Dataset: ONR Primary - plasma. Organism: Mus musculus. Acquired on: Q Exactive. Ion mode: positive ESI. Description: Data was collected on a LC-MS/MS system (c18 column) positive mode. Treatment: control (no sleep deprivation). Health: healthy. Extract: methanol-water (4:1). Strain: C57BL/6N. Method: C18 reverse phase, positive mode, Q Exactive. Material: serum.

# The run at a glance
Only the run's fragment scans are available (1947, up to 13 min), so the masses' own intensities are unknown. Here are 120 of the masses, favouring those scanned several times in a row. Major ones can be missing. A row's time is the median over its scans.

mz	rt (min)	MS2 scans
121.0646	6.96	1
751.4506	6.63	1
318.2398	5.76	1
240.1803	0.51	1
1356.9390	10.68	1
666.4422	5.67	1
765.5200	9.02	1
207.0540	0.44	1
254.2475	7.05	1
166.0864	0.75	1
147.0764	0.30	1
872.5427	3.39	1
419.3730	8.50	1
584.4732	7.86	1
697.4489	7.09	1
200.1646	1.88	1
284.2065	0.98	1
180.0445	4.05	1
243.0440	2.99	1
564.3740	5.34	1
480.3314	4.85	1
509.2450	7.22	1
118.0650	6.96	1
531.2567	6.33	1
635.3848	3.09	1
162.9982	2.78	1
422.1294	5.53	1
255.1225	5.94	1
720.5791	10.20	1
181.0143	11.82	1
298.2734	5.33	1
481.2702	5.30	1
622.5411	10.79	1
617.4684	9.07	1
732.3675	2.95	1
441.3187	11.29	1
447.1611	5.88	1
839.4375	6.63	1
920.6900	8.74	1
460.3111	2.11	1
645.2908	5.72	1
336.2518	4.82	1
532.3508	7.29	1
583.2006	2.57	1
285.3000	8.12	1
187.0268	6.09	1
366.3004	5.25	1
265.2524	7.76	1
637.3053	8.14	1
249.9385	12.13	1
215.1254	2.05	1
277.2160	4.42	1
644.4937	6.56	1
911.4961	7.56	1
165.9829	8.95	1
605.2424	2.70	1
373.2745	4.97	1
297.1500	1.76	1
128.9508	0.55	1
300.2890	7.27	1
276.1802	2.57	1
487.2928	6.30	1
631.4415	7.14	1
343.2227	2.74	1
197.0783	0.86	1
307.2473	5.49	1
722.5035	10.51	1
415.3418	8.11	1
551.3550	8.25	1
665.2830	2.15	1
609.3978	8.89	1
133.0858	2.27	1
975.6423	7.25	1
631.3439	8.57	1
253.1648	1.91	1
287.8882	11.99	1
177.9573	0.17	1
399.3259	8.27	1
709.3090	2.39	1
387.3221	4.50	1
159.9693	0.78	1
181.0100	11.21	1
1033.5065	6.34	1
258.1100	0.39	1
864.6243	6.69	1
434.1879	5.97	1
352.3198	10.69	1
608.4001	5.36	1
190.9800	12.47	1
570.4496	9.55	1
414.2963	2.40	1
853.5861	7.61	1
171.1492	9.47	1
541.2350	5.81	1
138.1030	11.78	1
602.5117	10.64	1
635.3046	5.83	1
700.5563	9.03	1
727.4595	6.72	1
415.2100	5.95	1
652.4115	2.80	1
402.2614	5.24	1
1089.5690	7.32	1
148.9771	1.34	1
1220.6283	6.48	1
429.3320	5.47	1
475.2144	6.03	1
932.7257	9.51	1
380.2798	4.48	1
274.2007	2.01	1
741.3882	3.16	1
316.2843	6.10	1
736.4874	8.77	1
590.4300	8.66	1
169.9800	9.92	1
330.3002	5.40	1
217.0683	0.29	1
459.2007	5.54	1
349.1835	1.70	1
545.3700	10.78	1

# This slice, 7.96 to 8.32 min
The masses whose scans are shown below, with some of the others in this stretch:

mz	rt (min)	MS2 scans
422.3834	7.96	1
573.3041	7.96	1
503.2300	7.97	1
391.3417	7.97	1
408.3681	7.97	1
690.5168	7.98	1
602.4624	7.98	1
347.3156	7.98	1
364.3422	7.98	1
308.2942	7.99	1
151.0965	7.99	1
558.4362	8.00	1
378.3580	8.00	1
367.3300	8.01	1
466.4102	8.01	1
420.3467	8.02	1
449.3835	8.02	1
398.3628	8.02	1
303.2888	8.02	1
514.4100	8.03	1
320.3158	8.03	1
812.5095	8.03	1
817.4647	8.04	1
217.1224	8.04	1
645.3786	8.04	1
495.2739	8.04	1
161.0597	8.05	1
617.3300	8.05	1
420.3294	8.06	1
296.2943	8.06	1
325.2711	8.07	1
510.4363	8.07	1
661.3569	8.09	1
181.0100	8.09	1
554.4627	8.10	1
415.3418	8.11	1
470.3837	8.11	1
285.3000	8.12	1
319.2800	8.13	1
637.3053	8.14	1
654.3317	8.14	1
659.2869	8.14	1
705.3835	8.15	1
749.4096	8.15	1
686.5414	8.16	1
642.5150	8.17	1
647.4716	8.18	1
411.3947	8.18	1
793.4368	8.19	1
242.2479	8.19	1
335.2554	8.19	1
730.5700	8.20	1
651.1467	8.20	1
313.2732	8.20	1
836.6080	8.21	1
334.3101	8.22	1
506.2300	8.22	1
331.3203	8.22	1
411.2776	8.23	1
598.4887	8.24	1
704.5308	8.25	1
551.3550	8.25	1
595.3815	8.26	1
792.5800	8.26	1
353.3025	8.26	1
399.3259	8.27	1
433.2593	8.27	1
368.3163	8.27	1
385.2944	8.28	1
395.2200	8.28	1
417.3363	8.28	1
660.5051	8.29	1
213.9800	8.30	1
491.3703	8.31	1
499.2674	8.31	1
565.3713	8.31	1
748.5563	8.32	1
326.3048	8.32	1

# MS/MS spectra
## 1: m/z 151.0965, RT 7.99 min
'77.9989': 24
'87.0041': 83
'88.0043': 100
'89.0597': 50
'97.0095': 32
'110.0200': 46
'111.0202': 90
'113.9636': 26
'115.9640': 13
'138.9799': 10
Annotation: Ion formula probably C6H15O4+. Some main peaks are unassigned, so the spectrum may be mixed.

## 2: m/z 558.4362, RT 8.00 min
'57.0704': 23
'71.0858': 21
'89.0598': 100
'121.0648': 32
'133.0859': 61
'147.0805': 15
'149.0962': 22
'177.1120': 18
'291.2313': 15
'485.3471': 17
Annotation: The ion is C31H60NO7+.
Peak assignments:
  57.0704 C4H9+
  71.0858 C5H11+
  121.0648 C8H9O+
  147.0805 C10H11O+
  149.0962 C10H13O+
  291.2313 C19H31O2+
  485.3471 C27H49O7+ (loss of C4H11N)

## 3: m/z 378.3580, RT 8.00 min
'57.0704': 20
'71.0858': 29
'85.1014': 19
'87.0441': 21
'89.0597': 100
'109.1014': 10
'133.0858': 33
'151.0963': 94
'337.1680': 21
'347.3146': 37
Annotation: Tentatively 2-[2-(2-pentadecoxyethoxy)ethoxy]ethanol, CCCCCCCCCCCCCCCOCCOCCOCCO or a related isomer (C21H44O4, [M+NH4]+). Likely class: Organooxygen compounds.
Peak assignments:
  57.0704 C4H9+
  71.0858 C5H11+
  85.1014 C6H13+
  87.0441 C4H7O2+
  109.1014 C8H13+
  151.0963 C6H15O4+
  347.3146 C20H43O4+ (loss of CH5N)

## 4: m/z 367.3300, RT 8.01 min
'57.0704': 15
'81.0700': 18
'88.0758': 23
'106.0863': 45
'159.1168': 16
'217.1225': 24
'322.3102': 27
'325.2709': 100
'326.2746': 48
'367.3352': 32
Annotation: Low-mass fragments fit 159.1168 C12H15+, 106.0863 C4H12NO2+, 88.0758 C4H10NO+, 81.0700 C6H9+, 57.0704 C4H9+. No confident formula. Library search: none.

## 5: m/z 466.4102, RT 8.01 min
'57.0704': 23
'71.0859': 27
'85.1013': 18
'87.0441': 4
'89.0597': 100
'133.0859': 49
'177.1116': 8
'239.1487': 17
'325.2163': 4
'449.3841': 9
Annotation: Tentatively CCCCCCCCCCCCCCCOCCOCCOCCOCCOCCO or a related isomer (C25H52O6, [M+NH4]+). Likely class: Organooxygen compounds.
Peak assignments:
  57.0704 C4H9+
  71.0859 C5H11+
  85.1013 C6H13+
  87.0441 C4H7O2+
  239.1487 C10H23O6+
  449.3841 C25H53O6+ (loss of NH3)

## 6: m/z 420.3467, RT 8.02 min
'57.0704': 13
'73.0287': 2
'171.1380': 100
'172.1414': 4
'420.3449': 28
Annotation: The ion is C26H46NO3+.
Peak assignments:
  57.0704 C4H9+
  171.1380 C10H19O2+
  420.3449 C26H46NO3+ (precursor)

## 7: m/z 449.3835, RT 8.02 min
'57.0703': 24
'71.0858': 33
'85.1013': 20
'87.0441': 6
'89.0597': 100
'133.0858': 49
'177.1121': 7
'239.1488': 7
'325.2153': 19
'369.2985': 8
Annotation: Appears at about the same time as scan 5, and the two masses fit one molecule, C25H52O6, as [M+NH4]+ there and [M+H]+ here. Tentatively CCCCCCCCCCCCCCCOCCOCCOCCOCCOCCO or a related isomer (C25H52O6, [M+H]+).
Peak assignments:
  57.0703 C4H9+
  71.0858 C5H11+
  85.1013 C6H13+
  87.0441 C4H7O2+
  239.1488 C10H23O6+
  369.2985 C22H41O4+

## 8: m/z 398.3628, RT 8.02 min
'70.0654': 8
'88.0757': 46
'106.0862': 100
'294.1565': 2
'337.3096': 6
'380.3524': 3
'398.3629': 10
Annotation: Tentatively the lipid FA 20:1 amide of diethanolamine (C24H47NO3, [M+H]+).
Peak assignments:
  70.0654 C4H8N+
  88.0757 C4H10NO+
  106.0862 C4H12NO2+
  337.3096 C22H41O2+ (loss of C2H7NO)
  398.3629 C24H48NO3+ (precursor)

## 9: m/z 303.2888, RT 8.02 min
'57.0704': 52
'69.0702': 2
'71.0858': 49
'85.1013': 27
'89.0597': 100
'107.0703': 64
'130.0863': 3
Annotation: Tentatively 2-(2-tetradecoxyethoxy)ethanol, CCCCCCCCCCCCCCOCCOCCO or a related isomer (C18H38O3, [M+H]+).
Possible structures for C18H38O3 [M+H]+ (probability):
  2-(2-tetradecoxyethoxy)ethanol, CCCCCCCCCCCCCCOCCOCCO: 0.35
  something else: 0.65
Peak assignments:
  57.0704 C4H9+
  71.0858 C5H11+
  85.1013 C6H13+
  107.0703 C4H11O3+ (loss of C14H28)

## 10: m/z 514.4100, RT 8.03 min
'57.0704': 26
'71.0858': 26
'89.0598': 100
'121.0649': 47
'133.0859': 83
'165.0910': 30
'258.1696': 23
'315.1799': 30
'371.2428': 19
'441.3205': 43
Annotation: The ion is C29H56NO6+.
Peak assignments:
  57.0704 C4H9+
  71.0858 C5H11+
  121.0649 C8H9O+
  165.0910 C10H13O2+
  258.1696 C13H24NO4+
  315.1799 C16H27O6+ (loss of C13H29N)
  371.2428 C20H35O6+ (loss of C9H21N)
  441.3205 C25H45O6+ (loss of C4H11N)

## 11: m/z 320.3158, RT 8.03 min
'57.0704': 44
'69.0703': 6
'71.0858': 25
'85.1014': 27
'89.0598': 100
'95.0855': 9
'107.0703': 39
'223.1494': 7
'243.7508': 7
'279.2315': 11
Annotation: Elutes with scan 9, and the two masses fit one molecule, C18H38O3, as [M+H]+ there and [M+NH4]+ here. The ion is then C18H42NO3+.
Possible structures for C18H38O3 [M+NH4]+ (probability):
  2-(2-tetradecoxyethoxy)ethanol, CCCCCCCCCCCCCCOCCOCCO: 0.50
  something else: 0.50
Peak assignments:
  57.0704 C4H9+
  69.0703 C5H9+
  71.0858 C5H11+
  85.1014 C6H13+
  95.0855 C7H11+
  107.0703 C4H11O3+

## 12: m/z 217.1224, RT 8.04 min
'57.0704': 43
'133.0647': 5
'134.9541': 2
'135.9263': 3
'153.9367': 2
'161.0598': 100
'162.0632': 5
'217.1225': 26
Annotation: The ion is C14H17O2+. May be an in-source fragment.
Peak assignments:
  57.0704 C4H9+ (loss of C10H8O2)
  133.0647 C9H9O+ (loss of C5H8O)
  161.0598 C10H9O2+ (loss of C4H8)
  217.1225 C14H17O2+ (precursor)

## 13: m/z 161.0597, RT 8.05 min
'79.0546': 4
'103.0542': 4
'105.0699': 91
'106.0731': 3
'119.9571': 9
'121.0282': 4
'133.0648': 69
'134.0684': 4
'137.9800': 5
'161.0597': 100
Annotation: The ion is C10H9O2+.
Peak assignments:
  103.0542 C8H7+ (loss of C2H2O2)
  105.0699 C8H9+ (loss of C2O2)
  121.0282 C7H5O2+ (loss of C3H4)
  133.0648 C9H9O+ (loss of CO)
  161.0597 C10H9O2+ (precursor)

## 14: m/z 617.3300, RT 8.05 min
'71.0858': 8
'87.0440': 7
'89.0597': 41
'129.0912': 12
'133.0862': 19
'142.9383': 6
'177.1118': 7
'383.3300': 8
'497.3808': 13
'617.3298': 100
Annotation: Low-mass fragments fit 129.0912 C7H13O2+, 89.0597 C4H9O2+, 87.0440 C4H7O2+, 71.0858 C5H11+. No confident formula. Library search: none.

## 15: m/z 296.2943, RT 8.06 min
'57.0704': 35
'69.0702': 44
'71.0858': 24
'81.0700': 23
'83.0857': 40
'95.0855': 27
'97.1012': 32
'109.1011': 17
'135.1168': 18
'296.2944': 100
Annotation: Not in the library, but it fragments like FA 22:1 amide offset by -42.0470 = -C3H6. That gives C19H37NO ([M+H]+). Suggests C3H6 fewer (shorter chain).
Peak assignments:
  57.0704 C4H9+
  69.0702 C5H9+
  71.0858 C5H11+
  81.0700 C6H9+
  83.0857 C6H11+
  95.0855 C7H11+
  97.1012 C7H13+ (loss of C12H25NO)
  109.1011 C8H13+ (loss of C11H25NO)
  135.1168 C10H15+
  296.2944 C19H38NO+ (precursor)

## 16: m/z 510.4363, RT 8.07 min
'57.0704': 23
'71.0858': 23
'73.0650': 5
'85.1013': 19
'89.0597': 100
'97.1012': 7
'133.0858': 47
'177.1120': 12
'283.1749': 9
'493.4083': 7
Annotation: Tentatively CCCCCCCCCCCCCCCOCCOCCOCCOCCOCCOCCO or a related isomer (C27H56O7, [M+NH4]+).
Peak assignments:
  57.0704 C4H9+
  71.0858 C5H11+
  73.0650 C4H9O+
  85.1013 C6H13+
  97.1012 C7H13+
  283.1749 C12H27O7+
  493.4083 C27H57O7+ (loss of NH3)

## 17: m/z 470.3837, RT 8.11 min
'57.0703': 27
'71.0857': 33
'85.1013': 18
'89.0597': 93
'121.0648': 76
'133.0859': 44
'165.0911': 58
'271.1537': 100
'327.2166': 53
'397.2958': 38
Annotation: Ion C27H52NO5+, likely [M+NH4]+ of C27H48O5; structure open.
Peak assignments:
  57.0703 C4H9+
  71.0857 C5H11+
  85.1013 C6H13+
  121.0648 C8H9O+
  165.0911 C10H13O2+
  271.1537 C14H23O5+ (loss of C13H29N)
  327.2166 C18H31O5+ (loss of C9H21N)
  397.2958 C23H41O5+ (loss of C4H11N)

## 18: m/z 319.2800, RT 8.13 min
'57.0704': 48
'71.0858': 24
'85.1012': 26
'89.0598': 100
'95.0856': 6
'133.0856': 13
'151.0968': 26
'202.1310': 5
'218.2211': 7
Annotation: Low-mass fragments fit 95.0856 C7H11+, 89.0598 C4H9O2+, 85.1012 C6H13+, 71.0858 C5H11+, 57.0704 C4H9+. No confident formula. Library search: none.

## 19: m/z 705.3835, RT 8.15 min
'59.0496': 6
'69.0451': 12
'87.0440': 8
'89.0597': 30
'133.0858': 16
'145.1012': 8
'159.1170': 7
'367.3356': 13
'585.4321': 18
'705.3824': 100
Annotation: Low-mass fragments fit 159.1170 C12H15+, 145.1012 C11H13+, 89.0597 C4H9O2+, 87.0440 C4H7O2+, 69.0451 C3H5N2+, 59.0496 C3H7O+. No confident formula. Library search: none.

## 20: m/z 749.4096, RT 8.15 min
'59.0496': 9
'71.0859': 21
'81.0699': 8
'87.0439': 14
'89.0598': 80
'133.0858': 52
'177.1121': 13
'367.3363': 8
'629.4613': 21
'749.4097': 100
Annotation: Ranked ion formulas (unconfirmed): C40H61O13+, score 0.70. Top candidate: [M+H]+ of C40H60O13. Under C40H61O13+: fragments: 367.3363 C27H43+, 177.1121 C8H17O4+, 89.0598 C4H9O2+, 87.0439 C4H7O2+, 81.0699 C6H9+, 71.0859 C5H11+, 59.0496 C3H7O+. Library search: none.

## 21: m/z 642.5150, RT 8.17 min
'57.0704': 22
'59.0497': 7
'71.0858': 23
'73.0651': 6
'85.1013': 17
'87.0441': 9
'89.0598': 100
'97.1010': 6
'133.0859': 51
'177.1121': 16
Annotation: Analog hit: Polidocanol | CCCCCCCCCCCCOCCOCCOCCOCCOCCOCCOCCOCCOCCO | [M+NH4]+ | delta +42.0470 | +C3H6. Likely C33H68O10, observed as [M+NH4]+. Reads as C3H6 more (longer chain). The formula is firmer than the structure.
Peak assignments:
  57.0704 C4H9+
  71.0858 C5H11+
  73.0651 C4H9O+
  85.1013 C6H13+
  87.0441 C4H7O2+
  89.0598 C4H9O2+
  97.1010 C7H13+
  177.1121 C8H17O4+

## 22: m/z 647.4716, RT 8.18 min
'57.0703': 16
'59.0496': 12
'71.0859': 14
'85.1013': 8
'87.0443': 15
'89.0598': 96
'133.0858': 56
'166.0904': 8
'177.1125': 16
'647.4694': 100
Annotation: Elutes with scan 21, and the two masses fit one molecule, C33H68O10, as [M+NH4]+ there and [M+Na]+ here. That would make the ion C33H68NaO10+.
Peak assignments:
  57.0703 C4H9+
  59.0496 C3H7O+
  71.0859 C5H11+
  85.1013 C6H13+
  87.0443 C4H7O2+
  89.0598 C4H9O2+
  177.1125 C8H17O4+
  647.4694 C33H68NaO10+ (precursor)

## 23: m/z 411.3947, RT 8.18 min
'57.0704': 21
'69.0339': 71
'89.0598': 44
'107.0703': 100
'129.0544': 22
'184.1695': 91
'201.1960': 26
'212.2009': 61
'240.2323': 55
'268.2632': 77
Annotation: Low-mass fragments fit 129.0544 C6H9O3+, 107.0703 C4H11O3+, 89.0598 C4H9O2+, 69.0339 C4H5O+, 57.0704 C4H9+. No confident formula. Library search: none.

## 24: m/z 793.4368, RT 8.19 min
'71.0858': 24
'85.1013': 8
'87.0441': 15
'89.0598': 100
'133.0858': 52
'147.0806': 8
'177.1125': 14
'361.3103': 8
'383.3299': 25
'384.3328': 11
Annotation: Low-mass fragments fit 89.0598 C4H9O2+, 87.0441 C4H7O2+, 85.1013 C6H13+, 71.0858 C5H11+. No confident formula. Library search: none.

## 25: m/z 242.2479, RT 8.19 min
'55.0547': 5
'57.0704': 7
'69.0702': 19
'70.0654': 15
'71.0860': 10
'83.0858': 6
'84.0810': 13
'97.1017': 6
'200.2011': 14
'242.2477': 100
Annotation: Ion C15H32NO+, likely [M+H]+ of C15H31NO; structure open.
Peak assignments:
  55.0547 C4H7+ (loss of C11H25NO)
  57.0704 C4H9+ (loss of C11H23NO)
  69.0702 C5H9+ (loss of C10H23NO)
  70.0654 C4H8N+ (loss of C11H24O)
  71.0860 C5H11+ (loss of C10H21NO)
  83.0858 C6H11+ (loss of C9H21NO)
  84.0810 C5H10N+ (loss of C10H22O)
  97.1017 C7H13+ (loss of C8H19NO)
  200.2011 C12H26NO+ (loss of C3H6)
  242.2477 C15H32NO+ (precursor)

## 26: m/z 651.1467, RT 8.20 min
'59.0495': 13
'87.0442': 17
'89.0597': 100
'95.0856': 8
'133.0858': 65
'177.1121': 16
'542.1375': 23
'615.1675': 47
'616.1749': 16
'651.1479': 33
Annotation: Low-mass fragments fit 95.0856 C7H11+, 89.0597 C4H9O2+, 87.0442 C4H7O2+, 59.0495 C3H7O+. No confident formula. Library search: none.

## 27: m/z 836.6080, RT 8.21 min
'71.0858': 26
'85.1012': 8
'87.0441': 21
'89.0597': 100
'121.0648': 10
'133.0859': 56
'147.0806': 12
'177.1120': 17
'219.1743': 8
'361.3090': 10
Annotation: Ion formula probably C44H86NO13+.
Peak assignments:
  71.0858 C5H11+
  85.1012 C6H13+
  87.0441 C4H7O2+
  121.0648 C8H9O+
  147.0806 C10H11O+
  219.1743 C15H23O+
  361.3090 C24H41O2+

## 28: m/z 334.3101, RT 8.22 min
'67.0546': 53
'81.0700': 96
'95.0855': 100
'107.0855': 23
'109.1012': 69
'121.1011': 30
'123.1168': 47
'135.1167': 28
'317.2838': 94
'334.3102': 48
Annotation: The ion is C22H40NO+.
Peak assignments:
  67.0546 C5H7+
  81.0700 C6H9+
  95.0855 C7H11+
  107.0855 C8H11+
  109.1012 C8H13+
  121.1011 C9H13+
  123.1168 C9H15+
  135.1167 C10H15+ (loss of C12H25NO)
  317.2838 C22H37O+ (loss of NH3)
  334.3102 C22H40NO+ (precursor)

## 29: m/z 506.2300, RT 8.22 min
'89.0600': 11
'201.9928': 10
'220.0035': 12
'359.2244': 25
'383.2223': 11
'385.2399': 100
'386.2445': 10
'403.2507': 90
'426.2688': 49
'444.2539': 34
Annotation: Low-mass fragments fit 89.0600 C4H9O2+. No confident formula. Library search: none.

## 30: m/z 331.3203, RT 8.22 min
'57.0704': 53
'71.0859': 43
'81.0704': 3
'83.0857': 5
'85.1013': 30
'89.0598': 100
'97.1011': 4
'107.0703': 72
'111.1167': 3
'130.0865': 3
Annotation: Ion C20H43O3+, likely [M+H]+ of C20H42O3; structure open. Likely class: Organooxygen compounds.
Possible structures for C20H42O3 [M+H]+ (probability):
  1-[2-(2-butoxyethoxy)ethoxy]dodecane, CCCCCCCCCCCCOCCOCCOCCCC: 0.49
  2-(2-hexadecoxyethoxy)ethanol, CCCCCCCCCCCCCCCCOCCOCCO: 0.09
  something else: 0.42
Peak assignments:
  57.0704 C4H9+
  71.0859 C5H11+
  83.0857 C6H11+
  85.1013 C6H13+
  97.1011 C7H13+
  107.0703 C4H11O3+

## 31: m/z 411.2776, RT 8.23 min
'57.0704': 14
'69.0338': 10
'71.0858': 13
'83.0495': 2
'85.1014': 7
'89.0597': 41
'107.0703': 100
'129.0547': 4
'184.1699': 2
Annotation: Ion C20H43O6S+, likely [M+H]+ of C20H42O6S; structure open. Likely class: Organic sulfuric acids and derivatives.
Possible structures for C20H42O6S [M+H]+ (probability):
  2-(2-hexadecoxyethoxy)ethyl hydrogen sulfate, CCCCCCCCCCCCCCCCOCCOCCOS(=O)(=O)O: 0.39
  something else: 0.61
Peak assignments:
  57.0704 C4H9+
  69.0338 C4H5O+
  71.0858 C5H11+
  85.1014 C6H13+
  89.0597 C4H9O2+
  107.0703 C4H11O3+

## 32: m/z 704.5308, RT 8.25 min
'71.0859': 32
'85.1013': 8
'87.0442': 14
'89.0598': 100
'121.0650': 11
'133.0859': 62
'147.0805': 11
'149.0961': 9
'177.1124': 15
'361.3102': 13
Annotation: Ranked ion formulas (unconfirmed): C38H74NO10+, score 0.80. Under C38H74NO10+: fragment formulas: 361.3102 C24H41O2+, 149.0961 C10H13O+, 147.0805 C10H11O+, 121.0650 C8H9O+, 87.0442 C4H7O2+, 85.1013 C6H13+, 71.0859 C5H11+. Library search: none.

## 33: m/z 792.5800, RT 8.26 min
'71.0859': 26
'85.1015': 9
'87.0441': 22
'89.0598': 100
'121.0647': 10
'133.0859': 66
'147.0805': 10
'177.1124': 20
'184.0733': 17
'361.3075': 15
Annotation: Low-mass fragments fit 121.0647 C8H9O+, 89.0598 C4H9O2+, 87.0441 C4H7O2+, 85.1015 C6H13+, 71.0859 C5H11+. No confident formula. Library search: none.

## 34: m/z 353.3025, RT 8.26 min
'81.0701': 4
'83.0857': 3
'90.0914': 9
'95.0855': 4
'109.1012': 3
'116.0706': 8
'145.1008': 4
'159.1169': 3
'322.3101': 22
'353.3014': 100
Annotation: Elutes with scan 30, and the two masses fit one molecule, C20H42O3, as [M+H]+ there and [M+Na]+ here. So this ion is probably C20H42NaO3+.

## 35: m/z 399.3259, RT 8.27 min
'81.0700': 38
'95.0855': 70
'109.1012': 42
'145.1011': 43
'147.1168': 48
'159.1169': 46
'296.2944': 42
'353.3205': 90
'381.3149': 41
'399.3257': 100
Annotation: The ion is C27H43O2+.
Peak assignments:
  81.0700 C6H9+
  95.0855 C7H11+
  109.1012 C8H13+
  145.1011 C11H13+
  147.1168 C11H15+
  159.1169 C12H15+
  353.3205 C26H41+ (loss of CH2O2)
  381.3149 C27H41O+ (loss of H2O)
  399.3257 C27H43O2+ (precursor)

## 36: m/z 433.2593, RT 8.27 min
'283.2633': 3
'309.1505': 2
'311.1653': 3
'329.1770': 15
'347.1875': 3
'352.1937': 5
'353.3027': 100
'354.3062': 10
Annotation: Comes out with scan 31, and together they fit one molecule, C20H42O6S, as [M+H]+ there and [M+Na]+ here. So this ion is probably C20H42NaO6S+.
Possible structures for C20H42O6S [M+Na]+ (probability):
  2-(2-hexadecoxyethoxy)ethyl hydrogen sulfate, CCCCCCCCCCCCCCCCOCCOCCOS(=O)(=O)O: 0.44
  something else: 0.56
Peak assignments:
  353.3027 C20H42NaO3+ (loss of SO3)

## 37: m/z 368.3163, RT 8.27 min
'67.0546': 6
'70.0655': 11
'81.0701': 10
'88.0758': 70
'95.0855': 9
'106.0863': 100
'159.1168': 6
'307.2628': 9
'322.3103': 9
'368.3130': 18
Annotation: [M+H]+ of FA 18:2 amide of diethanolamine, C22H41NO3.
Peak assignments:
  67.0546 C5H7+
  70.0655 C4H8N+
  81.0701 C6H9+
  88.0758 C4H10NO+
  95.0855 C7H11+
  106.0863 C4H12NO2+
  159.1168 C12H15+
  307.2628 C20H35O2+ (loss of C2H7NO)
  322.3103 C21H40NO+ (loss of CH2O2)
  368.3130 C22H42NO3+ (precursor)

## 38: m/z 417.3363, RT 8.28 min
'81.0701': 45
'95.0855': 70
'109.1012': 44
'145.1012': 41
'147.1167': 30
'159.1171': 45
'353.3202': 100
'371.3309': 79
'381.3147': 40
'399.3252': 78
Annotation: The ion is C27H45O3+.
Peak assignments:
  81.0701 C6H9+
  95.0855 C7H11+
  109.1012 C8H13+
  145.1012 C11H13+
  147.1167 C11H15+
  159.1171 C12H15+
  353.3202 C26H41+ (loss of CH2O2 + H2O)
  371.3309 C26H43O+ (loss of CH2O2)
  381.3147 C27H41O+ (loss of 2 H2O)
  399.3252 C27H43O2+ (loss of H2O)

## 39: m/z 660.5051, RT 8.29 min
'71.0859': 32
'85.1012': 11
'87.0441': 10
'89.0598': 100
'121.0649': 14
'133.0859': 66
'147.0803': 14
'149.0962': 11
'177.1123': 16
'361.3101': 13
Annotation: Ion formula probably C36H70NO9+. The call may need more than this one scan.
Peak assignments:
  71.0859 C5H11+
  85.1012 C6H13+
  87.0441 C4H7O2+
  121.0649 C8H9O+
  147.0803 C10H11O+
  149.0962 C10H13O+
  361.3101 C24H41O2+

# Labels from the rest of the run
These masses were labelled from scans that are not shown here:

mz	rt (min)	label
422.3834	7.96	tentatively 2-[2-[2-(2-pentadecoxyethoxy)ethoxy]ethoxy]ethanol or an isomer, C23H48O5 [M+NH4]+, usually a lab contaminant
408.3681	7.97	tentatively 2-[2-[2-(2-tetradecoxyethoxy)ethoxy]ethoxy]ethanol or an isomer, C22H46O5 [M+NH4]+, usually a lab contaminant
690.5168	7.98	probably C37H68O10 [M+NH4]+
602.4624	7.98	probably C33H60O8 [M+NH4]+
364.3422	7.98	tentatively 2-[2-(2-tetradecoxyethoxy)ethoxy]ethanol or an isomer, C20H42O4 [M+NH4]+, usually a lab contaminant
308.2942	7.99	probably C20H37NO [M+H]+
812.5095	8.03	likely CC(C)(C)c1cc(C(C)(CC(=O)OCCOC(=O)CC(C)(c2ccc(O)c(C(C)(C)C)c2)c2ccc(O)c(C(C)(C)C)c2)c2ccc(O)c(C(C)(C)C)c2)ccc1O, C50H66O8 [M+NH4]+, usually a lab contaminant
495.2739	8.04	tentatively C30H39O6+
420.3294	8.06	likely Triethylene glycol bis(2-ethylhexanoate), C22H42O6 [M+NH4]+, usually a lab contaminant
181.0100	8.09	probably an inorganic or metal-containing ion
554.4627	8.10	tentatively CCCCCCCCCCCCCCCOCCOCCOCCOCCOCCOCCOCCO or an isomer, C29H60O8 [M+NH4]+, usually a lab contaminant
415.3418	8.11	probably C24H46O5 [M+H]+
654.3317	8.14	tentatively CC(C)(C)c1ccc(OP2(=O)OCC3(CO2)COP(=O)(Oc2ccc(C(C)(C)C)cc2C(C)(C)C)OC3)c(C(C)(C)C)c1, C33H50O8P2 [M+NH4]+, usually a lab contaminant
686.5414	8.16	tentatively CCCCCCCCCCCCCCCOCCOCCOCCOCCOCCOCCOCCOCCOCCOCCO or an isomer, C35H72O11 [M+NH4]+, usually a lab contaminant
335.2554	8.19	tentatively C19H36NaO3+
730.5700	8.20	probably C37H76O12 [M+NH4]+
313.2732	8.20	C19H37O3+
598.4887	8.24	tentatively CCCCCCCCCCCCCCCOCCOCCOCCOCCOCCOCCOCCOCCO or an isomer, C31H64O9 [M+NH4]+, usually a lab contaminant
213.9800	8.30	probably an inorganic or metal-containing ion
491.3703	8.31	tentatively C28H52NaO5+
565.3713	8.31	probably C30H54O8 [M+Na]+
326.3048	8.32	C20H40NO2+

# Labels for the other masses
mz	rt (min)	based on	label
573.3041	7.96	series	probably a PEG-type polymer or detergent, in a series 44.026 Da apart in neutral mass
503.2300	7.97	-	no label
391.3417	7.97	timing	probably [M+H]+ of the molecule that gives 408.3681 (C22H46O5), usually a lab contaminant
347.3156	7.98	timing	probably [M+H]+ of the molecule that gives 364.3422 (tentatively 2-[2-(2-tetradecoxyethoxy)ethoxy]ethanol or an isomer), usually a lab contaminant
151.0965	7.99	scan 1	tentatively C6H15O4+ (the spectrum may be mixed)
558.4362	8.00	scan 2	C31H60NO7+
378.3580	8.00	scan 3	tentatively 2-[2-(2-pentadecoxyethoxy)ethoxy]ethanol or an isomer, C21H44O4 [M+NH4]+, usually a lab contaminant
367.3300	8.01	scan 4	no label
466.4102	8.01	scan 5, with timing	probably [M+NH4]+ of the molecule that gives 449.3835 (tentatively CCCCCCCCCCCCCCCOCCOCCOCCOCCOCCO or an isomer), usually a lab contaminant
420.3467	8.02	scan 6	C26H46NO3+
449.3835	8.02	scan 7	tentatively CCCCCCCCCCCCCCCOCCOCCOCCOCCOCCO or an isomer, C25H52O6 [M+H]+, usually a lab contaminant
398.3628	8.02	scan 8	tentatively FA 20:1 amide of diethanolamine, C24H47NO3 [M+H]+, usually a lab contaminant
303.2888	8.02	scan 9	tentatively 2-(2-tetradecoxyethoxy)ethanol or an isomer, C18H38O3 [M+H]+, usually a lab contaminant
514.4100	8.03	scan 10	C29H56NO6+
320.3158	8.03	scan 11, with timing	probably [M+NH4]+ of the molecule that gives 303.2888 (tentatively 2-(2-tetradecoxyethoxy)ethanol or an isomer), usually a lab contaminant
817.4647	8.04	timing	probably [M+Na]+ of the molecule that gives 812.5095 (C50H66O8), usually a lab contaminant
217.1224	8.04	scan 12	C14H17O2+
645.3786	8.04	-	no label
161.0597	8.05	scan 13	C10H9O2+
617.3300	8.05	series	probably a PEG-type polymer or detergent, in a series 44.026 Da apart in neutral mass
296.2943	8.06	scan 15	probably C19H37NO [M+H]+
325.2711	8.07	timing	probably [M+Na]+ of the molecule that gives 303.2888 (tentatively 2-(2-tetradecoxyethoxy)ethanol or an isomer), usually a lab contaminant
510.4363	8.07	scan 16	tentatively CCCCCCCCCCCCCCCOCCOCCOCCOCCOCCOCCO or an isomer, C27H56O7 [M+NH4]+, usually a lab contaminant
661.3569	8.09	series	probably a PEG-type polymer or detergent, in a series 44.026 Da apart in neutral mass
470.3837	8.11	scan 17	probably C27H48O5 [M+NH4]+
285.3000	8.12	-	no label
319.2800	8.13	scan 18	no label
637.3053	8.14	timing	probably [M+H]+ of the molecule that gives 654.3317 (C33H50O8P2), usually a lab contaminant
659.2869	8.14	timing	probably [M+Na]+ of the molecule that gives 654.3317 (C33H50O8P2), usually a lab contaminant
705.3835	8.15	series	probably a PEG-type polymer or detergent, in a series 44.026 Da apart in neutral mass
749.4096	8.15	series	probably a PEG-type polymer or detergent, in a series 44.026 Da apart in neutral mass
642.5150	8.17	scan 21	probably C33H68O10 [M+NH4]+
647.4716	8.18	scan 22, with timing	probably [M+Na]+ of the molecule that gives 642.5150 (C33H68O10)
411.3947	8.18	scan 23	no label
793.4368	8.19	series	probably a PEG-type polymer or detergent, in a series 44.026 Da apart in neutral mass
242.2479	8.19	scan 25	probably C15H31NO [M+H]+
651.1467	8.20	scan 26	no label
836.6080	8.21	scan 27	tentatively C44H86NO13+
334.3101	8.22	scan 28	C22H40NO+
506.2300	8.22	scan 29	no label
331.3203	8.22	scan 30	probably C20H42O3 [M+H]+, in a PEG-type series, so probably a contaminant
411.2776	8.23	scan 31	probably C20H42O6S [M+H]+
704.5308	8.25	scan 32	no label
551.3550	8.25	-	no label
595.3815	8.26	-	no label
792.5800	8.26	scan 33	no label
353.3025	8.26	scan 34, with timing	probably [M+Na]+ of the molecule that gives 331.3203 (C20H42O3), in a PEG-type series, so probably a contaminant
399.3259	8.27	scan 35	C27H43O2+
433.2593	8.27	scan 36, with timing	probably [M+Na]+ of the molecule that gives 411.2776 (C20H42O6S)
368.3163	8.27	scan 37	FA 18:2 amide of diethanolamine, C22H41NO3 [M+H]+, usually a lab contaminant
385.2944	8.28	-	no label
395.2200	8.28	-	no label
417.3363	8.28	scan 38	C27H45O3+
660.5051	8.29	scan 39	tentatively C36H70NO9+
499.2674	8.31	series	probably a PEG-type polymer or detergent, in a series 44.026 Da apart in neutral mass
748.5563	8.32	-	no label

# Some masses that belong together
- At 7.97 min, 2 masses probably come from one molecule, tentatively 2-[2-[2-(2-tetradecoxyethoxy)ethoxy]ethoxy]ethanol or an isomer (C22H46O5), usually a lab contaminant: 408.3681 [M+NH4]+ and 391.3417 [M+H]+.
- At 7.98 min, 2 masses probably come from one molecule, tentatively 2-[2-(2-tetradecoxyethoxy)ethoxy]ethanol or an isomer (C20H42O4), usually a lab contaminant: 364.3422 [M+NH4]+ and 347.3156 [M+H]+.
- At 8.02 min, 2 masses probably come from one molecule, tentatively CCCCCCCCCCCCCCCOCCOCCOCCOCCOCCO or an isomer (C25H52O6), usually a lab contaminant: 449.3835 [M+H]+ and 466.4102 [M+NH4]+.
- At 8.02 min, 3 masses probably come from one molecule, tentatively 2-(2-tetradecoxyethoxy)ethanol or an isomer (C18H38O3), usually a lab contaminant: 303.2888 [M+H]+, 325.2711 [M+Na]+ and 320.3158 [M+NH4]+.
- At 8.03 min, 2 masses probably come from one molecule, likely CC(C)(C)c1cc(C(C)(CC(=O)OCCOC(=O)CC(C)(c2ccc(O)c(C(C)(C)C)c2)c2ccc(O)c(C(C)(C)C)c2)c2ccc(O)c(C(C)(C)C)c2)ccc1O (C50H66O8), usually a lab contaminant: 812.5095 [M+NH4]+ and 817.4647 [M+Na]+.
- At 8.14 min, 3 masses probably come from one molecule, tentatively CC(C)(C)c1ccc(OP2(=O)OCC3(CO2)COP(=O)(Oc2ccc(C(C)(C)C)cc2C(C)(C)C)OC3)c(C(C)(C)C)c1 (C33H50O8P2), usually a lab contaminant: 654.3317 [M+NH4]+, 637.3053 [M+H]+ and 659.2869 [M+Na]+.
- At 8.17 min, 2 masses probably come from one molecule, C33H68O10: 642.5150 [M+NH4]+ and 647.4716 [M+Na]+.
- At 8.22 min, 2 masses probably come from one molecule, C20H42O3, in a PEG-type series, so probably a contaminant: 331.3203 [M+H]+ and 353.3025 [M+Na]+.
- At 8.23 min, 2 masses probably come from one molecule, C20H42O6S: 411.2776 [M+H]+ and 433.2593 [M+Na]+.